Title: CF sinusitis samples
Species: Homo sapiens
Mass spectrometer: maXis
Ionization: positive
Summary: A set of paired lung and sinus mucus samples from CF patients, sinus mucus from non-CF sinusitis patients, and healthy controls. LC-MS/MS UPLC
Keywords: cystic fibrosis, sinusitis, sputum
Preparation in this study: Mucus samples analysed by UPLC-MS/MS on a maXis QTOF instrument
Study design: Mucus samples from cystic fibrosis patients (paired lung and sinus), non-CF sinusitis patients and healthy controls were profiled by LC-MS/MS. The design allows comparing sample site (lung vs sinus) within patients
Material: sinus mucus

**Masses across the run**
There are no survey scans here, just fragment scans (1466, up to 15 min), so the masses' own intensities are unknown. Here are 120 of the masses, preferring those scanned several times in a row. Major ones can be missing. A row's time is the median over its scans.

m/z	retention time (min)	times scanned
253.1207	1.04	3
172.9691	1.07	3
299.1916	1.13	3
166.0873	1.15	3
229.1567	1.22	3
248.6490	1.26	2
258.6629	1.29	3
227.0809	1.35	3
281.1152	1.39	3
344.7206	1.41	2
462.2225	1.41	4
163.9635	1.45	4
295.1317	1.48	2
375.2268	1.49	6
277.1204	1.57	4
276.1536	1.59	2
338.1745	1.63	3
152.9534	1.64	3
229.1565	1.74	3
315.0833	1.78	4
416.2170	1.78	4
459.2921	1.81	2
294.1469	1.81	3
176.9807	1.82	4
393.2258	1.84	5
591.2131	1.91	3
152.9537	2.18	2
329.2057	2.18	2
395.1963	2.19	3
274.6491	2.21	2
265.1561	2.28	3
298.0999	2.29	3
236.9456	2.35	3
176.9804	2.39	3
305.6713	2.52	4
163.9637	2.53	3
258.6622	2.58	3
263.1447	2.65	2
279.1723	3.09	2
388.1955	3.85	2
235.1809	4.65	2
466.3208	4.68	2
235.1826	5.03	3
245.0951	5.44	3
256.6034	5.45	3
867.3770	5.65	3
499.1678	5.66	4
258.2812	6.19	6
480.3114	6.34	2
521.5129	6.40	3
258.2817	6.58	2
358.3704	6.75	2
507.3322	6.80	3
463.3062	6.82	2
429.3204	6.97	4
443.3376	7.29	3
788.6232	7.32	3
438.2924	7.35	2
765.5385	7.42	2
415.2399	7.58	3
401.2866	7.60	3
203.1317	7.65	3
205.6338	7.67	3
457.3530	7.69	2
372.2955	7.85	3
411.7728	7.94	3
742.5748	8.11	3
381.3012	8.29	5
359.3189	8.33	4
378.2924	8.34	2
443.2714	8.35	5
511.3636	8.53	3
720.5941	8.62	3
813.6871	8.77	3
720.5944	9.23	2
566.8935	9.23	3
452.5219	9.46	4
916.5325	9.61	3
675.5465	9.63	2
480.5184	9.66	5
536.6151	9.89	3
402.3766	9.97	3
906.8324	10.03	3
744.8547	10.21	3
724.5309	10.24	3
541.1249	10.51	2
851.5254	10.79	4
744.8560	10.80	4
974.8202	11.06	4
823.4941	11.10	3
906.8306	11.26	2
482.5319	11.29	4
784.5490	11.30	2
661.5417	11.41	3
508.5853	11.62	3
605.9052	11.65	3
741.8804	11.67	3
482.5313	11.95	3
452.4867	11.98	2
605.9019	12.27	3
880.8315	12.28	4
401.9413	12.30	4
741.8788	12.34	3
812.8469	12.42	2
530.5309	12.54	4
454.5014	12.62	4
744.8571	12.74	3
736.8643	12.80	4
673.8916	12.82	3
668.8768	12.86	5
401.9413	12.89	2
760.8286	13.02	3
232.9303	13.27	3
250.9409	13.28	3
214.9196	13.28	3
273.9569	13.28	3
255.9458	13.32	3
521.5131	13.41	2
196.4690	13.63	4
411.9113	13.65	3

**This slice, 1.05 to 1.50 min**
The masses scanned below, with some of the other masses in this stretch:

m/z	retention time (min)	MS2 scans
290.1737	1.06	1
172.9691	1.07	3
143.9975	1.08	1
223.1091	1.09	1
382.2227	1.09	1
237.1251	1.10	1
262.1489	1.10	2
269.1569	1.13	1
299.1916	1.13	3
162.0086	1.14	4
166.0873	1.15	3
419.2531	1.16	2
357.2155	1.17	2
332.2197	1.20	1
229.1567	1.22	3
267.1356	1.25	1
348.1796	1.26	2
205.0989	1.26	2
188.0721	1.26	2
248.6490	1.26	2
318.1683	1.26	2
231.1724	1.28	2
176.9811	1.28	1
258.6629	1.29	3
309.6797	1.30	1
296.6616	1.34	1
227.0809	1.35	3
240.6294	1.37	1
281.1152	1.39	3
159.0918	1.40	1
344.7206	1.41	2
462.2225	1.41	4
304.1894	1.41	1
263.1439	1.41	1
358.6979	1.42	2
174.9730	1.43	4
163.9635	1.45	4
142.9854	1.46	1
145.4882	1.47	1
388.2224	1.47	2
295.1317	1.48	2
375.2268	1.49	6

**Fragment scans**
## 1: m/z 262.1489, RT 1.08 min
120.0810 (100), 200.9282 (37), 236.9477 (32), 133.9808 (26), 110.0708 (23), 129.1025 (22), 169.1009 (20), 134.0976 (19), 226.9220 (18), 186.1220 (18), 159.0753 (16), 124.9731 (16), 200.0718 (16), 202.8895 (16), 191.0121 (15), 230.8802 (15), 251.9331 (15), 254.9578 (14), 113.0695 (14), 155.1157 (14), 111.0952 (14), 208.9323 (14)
No formula scored well. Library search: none.

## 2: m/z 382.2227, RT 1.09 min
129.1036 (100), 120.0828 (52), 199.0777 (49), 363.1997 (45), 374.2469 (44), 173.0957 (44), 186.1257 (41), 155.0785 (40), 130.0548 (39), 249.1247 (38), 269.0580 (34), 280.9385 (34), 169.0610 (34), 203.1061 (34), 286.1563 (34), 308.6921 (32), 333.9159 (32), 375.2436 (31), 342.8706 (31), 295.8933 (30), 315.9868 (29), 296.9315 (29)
No formula scored well. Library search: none.

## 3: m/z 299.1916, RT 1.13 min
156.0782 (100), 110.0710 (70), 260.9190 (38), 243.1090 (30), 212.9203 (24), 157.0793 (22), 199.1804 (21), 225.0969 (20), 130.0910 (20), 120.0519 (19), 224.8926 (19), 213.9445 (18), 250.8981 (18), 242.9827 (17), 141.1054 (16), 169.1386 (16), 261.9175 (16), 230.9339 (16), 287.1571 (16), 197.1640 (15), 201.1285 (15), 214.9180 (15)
No formula scored well. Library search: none.

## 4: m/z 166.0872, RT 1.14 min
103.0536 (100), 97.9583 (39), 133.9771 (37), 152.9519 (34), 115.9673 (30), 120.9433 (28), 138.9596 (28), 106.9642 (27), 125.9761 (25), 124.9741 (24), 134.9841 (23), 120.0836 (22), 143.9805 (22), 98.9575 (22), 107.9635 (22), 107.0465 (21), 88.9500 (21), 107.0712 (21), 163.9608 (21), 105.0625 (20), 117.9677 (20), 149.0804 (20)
Ion C9H12NO2+, likely [M+H]+ of C9H11NO2; structure open. Some main peaks are unassigned, so the spectrum may be mixed.

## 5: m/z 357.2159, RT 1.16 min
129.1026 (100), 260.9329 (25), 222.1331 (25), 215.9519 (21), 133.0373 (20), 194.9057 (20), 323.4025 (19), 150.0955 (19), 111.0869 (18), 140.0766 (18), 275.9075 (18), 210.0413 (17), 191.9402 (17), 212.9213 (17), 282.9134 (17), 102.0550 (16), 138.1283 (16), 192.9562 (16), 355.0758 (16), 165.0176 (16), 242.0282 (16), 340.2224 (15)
No formula scored well. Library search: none.

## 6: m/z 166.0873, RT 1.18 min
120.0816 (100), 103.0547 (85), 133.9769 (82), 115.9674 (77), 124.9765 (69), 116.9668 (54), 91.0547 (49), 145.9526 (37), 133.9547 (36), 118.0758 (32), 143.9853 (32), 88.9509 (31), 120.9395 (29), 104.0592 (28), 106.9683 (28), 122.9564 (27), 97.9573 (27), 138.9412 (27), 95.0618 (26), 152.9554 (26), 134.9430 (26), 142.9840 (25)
Ion C9H12NO2+, likely [M+H]+ of C9H11NO2; structure open. Some main peaks are unassigned, so the spectrum may be mixed.

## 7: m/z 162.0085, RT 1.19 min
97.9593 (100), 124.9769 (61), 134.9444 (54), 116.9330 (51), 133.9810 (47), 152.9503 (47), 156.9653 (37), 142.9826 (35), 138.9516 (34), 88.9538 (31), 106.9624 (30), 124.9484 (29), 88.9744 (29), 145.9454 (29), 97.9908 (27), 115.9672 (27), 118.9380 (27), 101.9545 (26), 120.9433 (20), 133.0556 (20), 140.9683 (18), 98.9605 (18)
Likely inorganic or metal-containing ion. (p = 0.80)

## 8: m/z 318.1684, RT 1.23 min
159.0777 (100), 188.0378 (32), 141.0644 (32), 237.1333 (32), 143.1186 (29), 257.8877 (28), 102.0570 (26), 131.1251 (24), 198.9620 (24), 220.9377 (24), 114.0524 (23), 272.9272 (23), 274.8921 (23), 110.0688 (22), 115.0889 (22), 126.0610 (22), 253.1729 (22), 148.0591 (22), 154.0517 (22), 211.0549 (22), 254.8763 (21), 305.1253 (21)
Tentative composition C13H24N3O6+. Some main peaks are unassigned, so the spectrum may be mixed.

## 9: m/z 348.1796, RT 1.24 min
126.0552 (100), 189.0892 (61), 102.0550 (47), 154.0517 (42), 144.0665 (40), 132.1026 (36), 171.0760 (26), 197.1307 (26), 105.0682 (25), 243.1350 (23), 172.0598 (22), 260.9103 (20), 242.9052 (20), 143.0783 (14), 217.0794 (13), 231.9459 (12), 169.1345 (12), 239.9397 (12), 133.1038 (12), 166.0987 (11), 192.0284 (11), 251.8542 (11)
Tentative composition C14H26N3O7+.

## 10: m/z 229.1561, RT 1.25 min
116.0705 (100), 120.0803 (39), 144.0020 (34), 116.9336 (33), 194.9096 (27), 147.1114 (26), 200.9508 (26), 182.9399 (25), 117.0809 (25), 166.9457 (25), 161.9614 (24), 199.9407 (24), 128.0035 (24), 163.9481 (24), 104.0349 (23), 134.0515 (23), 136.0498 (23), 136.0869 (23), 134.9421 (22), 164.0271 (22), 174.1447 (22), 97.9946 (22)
No formula scored well. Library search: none.

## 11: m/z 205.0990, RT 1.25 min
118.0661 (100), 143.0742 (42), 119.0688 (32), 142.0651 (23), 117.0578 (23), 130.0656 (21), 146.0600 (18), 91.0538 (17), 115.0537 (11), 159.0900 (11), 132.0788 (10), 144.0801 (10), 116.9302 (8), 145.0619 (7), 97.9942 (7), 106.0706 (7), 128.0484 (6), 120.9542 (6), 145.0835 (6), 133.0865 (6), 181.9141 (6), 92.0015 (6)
[M+H]+ of C11H12N2O2; best candidate, uncertain: Tryptophan, NC(Cc1c[nH]c2ccccc12)C(=O)O. (p = 0.67). Likely class: Indoles and derivatives. A better scan would help confirm this.
Fragment ions: 91.0538 = C7H7+ | 117.0578 = C8H7N+• | 118.0661 = C8H8N+ (loss of C3H5NO2) | 130.0656 = C9H8N+ (loss of C2H5NO2) | 142.0651 = C10H8N+ (loss of CH5NO2) | 143.0742 = C10H9N+• | 146.0600 = C9H8NO+ (loss of C2H5NO)
Candidates for C11H12N2O2 [M+H]+, with the chance of each: 0.67 Tryptophan, NC(Cc1c[nH]c2ccccc12)C(=O)O | 0.33 none of these

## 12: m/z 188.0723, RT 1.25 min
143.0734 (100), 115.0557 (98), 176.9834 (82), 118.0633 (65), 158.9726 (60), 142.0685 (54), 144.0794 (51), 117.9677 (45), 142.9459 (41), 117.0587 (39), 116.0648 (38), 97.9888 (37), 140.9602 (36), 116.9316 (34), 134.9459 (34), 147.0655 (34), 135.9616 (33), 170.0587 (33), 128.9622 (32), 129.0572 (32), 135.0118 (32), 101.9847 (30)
The ion is C11H10NO2+. Some main peaks are unassigned, so the spectrum may be mixed.

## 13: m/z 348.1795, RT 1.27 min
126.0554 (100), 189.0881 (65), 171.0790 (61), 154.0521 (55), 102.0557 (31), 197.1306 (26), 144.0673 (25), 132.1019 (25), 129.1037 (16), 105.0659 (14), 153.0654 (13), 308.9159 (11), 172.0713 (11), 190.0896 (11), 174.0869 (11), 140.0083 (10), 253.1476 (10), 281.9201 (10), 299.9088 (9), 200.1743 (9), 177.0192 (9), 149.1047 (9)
Ion C14H26N3O7+, likely [M+H]+ of C14H25N3O7; structure open. (p = 0.73).
Fragment ions: 102.0557 = C4H8NO2+ | 105.0659 = C3H9N2O2+ | 126.0554 = C6H8NO2+ | 129.1037 = C6H13N2O+ | 132.1019 = C6H14NO2+ | 171.0790 = C10H9N3+• | 177.0192 = C9H5O4+ | 189.0881 = C7H13N2O4+
Candidates for C14H25N3O7 [M+H]+, with the chance of each: 0.18 Ser-Glu-Ile, CCC(C)C(NC(=O)C(CCC(=O)O)NC(=O)C(N)CO)C(=O)O | 0.14 Ser-Glu-Leu, CC(C)CC(NC(=O)C(CCC(=O)O)NC(=O)C(N)CO)C(=O)O | 0.05 Ile-Glu-Ser, CCC(C)C(N)C(=O)NC(CCC(=O)O)C(=O)NC(CO)C(=O)O | 0.63 none of these

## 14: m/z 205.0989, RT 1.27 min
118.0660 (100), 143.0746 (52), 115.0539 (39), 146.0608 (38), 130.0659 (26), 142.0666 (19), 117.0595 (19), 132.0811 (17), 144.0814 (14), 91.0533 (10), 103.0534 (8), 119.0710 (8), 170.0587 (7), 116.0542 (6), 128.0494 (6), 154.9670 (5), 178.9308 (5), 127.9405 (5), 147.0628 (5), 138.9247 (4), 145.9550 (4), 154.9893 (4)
Ion C11H13N2O2+, likely [M+H]+ of C11H12N2O2; structure open. (p = 0.96).
Fragment ions: 115.0539 = C9H7+ (loss of C2H6N2O2) | 118.0660 = C8H8N+ (loss of C3H5NO2) | 128.0494 = C9H6N+ (loss of C2H7NO2) | 130.0659 = C9H8N+ (loss of C2H5NO2) | 132.0811 = C9H10N+ (loss of C2H3NO2) | 142.0666 = C10H8N+ (loss of CH5NO2) | 143.0746 = C10H9N+• | 144.0814 = C10H10N+ (loss of CH3NO2) | 146.0608 = C9H8NO+ (loss of C2H5NO)

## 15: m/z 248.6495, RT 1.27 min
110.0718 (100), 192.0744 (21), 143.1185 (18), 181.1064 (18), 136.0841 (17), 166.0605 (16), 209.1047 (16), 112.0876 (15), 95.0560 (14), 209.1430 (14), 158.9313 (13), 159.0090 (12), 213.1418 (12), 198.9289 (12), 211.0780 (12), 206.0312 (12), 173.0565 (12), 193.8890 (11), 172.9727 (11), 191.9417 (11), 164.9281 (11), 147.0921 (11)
No formula scored well. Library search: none.

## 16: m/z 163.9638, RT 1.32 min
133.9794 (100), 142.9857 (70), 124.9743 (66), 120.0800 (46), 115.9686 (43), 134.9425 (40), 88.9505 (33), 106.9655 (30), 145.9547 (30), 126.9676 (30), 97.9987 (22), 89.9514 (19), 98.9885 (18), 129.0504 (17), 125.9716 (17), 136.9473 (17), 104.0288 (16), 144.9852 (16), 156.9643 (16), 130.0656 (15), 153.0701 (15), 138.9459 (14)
Likely inorganic or metal-containing ion. (p = 0.65)

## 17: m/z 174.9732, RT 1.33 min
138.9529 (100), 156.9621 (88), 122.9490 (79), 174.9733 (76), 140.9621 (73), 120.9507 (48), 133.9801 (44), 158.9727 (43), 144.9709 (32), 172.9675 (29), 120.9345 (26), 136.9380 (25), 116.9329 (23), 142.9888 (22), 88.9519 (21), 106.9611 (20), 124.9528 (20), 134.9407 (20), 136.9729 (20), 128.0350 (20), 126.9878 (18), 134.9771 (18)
Likely inorganic or metal-containing ion. (p = 0.65)

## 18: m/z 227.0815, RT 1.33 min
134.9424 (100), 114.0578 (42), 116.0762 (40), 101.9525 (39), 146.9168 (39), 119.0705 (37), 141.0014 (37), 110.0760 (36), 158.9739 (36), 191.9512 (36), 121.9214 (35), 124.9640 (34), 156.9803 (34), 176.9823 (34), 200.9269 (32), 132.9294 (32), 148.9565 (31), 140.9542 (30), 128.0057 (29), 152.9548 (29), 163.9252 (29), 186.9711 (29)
Tentative composition C11H12N2NaO2+. This ion alone may not settle the call. Some main peaks are unassigned, so the spectrum may be mixed.

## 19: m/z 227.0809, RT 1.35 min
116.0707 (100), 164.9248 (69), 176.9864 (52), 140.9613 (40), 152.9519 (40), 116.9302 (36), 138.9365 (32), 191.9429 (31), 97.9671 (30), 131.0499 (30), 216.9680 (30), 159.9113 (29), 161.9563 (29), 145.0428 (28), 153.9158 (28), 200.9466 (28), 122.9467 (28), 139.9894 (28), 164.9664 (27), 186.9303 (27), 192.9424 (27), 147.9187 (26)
Tentative composition C11H12N2NaO2+. This ion alone may not settle the call. Some main peaks are unassigned, so the spectrum may be mixed.

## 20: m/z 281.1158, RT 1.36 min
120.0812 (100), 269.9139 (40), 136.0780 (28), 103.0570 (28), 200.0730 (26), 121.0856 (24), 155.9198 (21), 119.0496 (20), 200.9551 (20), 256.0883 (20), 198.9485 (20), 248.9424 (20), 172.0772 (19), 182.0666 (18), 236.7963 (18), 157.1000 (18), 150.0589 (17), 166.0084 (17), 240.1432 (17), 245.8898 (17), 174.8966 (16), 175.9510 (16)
Tentative composition C13H17N2O5+. Some main peaks are unassigned, so the spectrum may be mixed.

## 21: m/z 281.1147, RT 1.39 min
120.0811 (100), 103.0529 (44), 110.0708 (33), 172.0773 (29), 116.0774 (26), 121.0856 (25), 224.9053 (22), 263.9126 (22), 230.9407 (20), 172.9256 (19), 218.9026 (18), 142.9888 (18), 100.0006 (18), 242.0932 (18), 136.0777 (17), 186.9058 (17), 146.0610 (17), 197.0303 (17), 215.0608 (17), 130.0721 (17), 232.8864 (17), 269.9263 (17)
No formula scored well. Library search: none.

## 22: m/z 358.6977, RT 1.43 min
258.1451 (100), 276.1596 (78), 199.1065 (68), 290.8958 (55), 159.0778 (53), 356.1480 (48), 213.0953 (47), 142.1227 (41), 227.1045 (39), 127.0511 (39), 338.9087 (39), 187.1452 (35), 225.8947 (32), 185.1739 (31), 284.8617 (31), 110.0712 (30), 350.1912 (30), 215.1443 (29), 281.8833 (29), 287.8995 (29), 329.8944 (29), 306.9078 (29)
No formula scored well. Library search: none.

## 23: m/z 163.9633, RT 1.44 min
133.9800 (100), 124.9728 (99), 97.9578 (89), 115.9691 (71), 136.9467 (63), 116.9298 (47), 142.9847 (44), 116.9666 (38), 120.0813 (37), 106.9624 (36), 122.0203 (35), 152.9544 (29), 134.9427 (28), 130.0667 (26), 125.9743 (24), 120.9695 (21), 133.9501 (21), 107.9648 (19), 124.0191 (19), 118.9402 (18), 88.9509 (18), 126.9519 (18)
Likely inorganic or metal-containing ion. (p = 0.80)

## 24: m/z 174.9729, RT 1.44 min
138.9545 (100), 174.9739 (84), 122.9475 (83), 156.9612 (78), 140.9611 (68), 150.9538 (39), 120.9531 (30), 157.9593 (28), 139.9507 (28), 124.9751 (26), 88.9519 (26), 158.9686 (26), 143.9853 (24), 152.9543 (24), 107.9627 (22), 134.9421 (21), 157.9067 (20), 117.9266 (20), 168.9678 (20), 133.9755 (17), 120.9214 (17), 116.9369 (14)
Likely inorganic or metal-containing ion. (p = 0.80)

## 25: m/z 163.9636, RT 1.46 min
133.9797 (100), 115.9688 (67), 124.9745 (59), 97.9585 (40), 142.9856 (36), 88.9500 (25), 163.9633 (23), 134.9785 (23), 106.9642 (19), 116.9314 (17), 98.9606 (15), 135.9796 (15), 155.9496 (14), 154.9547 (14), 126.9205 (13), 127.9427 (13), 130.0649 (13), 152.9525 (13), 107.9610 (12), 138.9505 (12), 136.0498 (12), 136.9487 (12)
Likely inorganic or metal-containing ion. (p = 0.80)

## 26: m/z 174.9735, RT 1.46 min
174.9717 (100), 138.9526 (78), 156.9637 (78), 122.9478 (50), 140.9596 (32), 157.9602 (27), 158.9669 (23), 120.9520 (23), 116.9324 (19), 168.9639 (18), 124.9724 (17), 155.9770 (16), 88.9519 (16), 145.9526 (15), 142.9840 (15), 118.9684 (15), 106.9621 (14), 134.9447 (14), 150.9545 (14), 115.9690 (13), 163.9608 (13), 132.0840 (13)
Likely inorganic or metal-containing ion. (p = 0.65)

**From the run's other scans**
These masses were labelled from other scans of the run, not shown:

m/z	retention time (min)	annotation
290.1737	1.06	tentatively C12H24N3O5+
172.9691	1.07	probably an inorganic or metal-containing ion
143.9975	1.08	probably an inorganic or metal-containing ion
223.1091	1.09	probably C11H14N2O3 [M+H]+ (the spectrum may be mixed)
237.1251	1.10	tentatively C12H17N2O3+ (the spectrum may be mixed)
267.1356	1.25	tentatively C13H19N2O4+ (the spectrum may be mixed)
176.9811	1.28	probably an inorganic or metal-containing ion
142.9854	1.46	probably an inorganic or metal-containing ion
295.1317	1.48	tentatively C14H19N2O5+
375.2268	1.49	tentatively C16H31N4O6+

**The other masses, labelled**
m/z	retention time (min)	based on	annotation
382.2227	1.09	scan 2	not assigned
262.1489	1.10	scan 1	not assigned
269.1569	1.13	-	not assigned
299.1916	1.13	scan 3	not assigned
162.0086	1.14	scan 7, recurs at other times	probably an inorganic or metal-containing ion (perhaps background, or a peak's tail)
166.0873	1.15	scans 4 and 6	probably C9H11NO2 [M+H]+ (the spectrum may be mixed)
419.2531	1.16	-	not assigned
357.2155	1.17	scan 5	not assigned
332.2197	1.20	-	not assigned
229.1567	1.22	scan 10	not assigned
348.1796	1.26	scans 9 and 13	probably C14H25N3O7 [M+H]+
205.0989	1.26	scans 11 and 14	tentatively Tryptophan, C11H12N2O2 [M+H]+
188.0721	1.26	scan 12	probably C11H10NO2+ (the spectrum may be mixed)
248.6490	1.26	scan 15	not assigned
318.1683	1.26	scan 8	tentatively C13H24N3O6+ (the spectrum may be mixed)
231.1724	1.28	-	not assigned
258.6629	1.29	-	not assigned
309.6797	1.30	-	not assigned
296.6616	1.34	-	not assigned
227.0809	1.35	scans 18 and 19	tentatively C11H12N2NaO2+ (the spectrum may be mixed)
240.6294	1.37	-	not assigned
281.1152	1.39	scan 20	tentatively C13H17N2O5+ (the spectrum may be mixed)
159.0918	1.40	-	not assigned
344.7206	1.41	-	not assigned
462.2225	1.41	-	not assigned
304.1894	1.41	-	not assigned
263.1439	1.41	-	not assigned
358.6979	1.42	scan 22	not assigned
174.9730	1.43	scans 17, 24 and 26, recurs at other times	probably an inorganic or metal-containing ion (perhaps background, or a peak's tail)
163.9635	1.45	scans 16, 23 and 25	probably an inorganic or metal-containing ion
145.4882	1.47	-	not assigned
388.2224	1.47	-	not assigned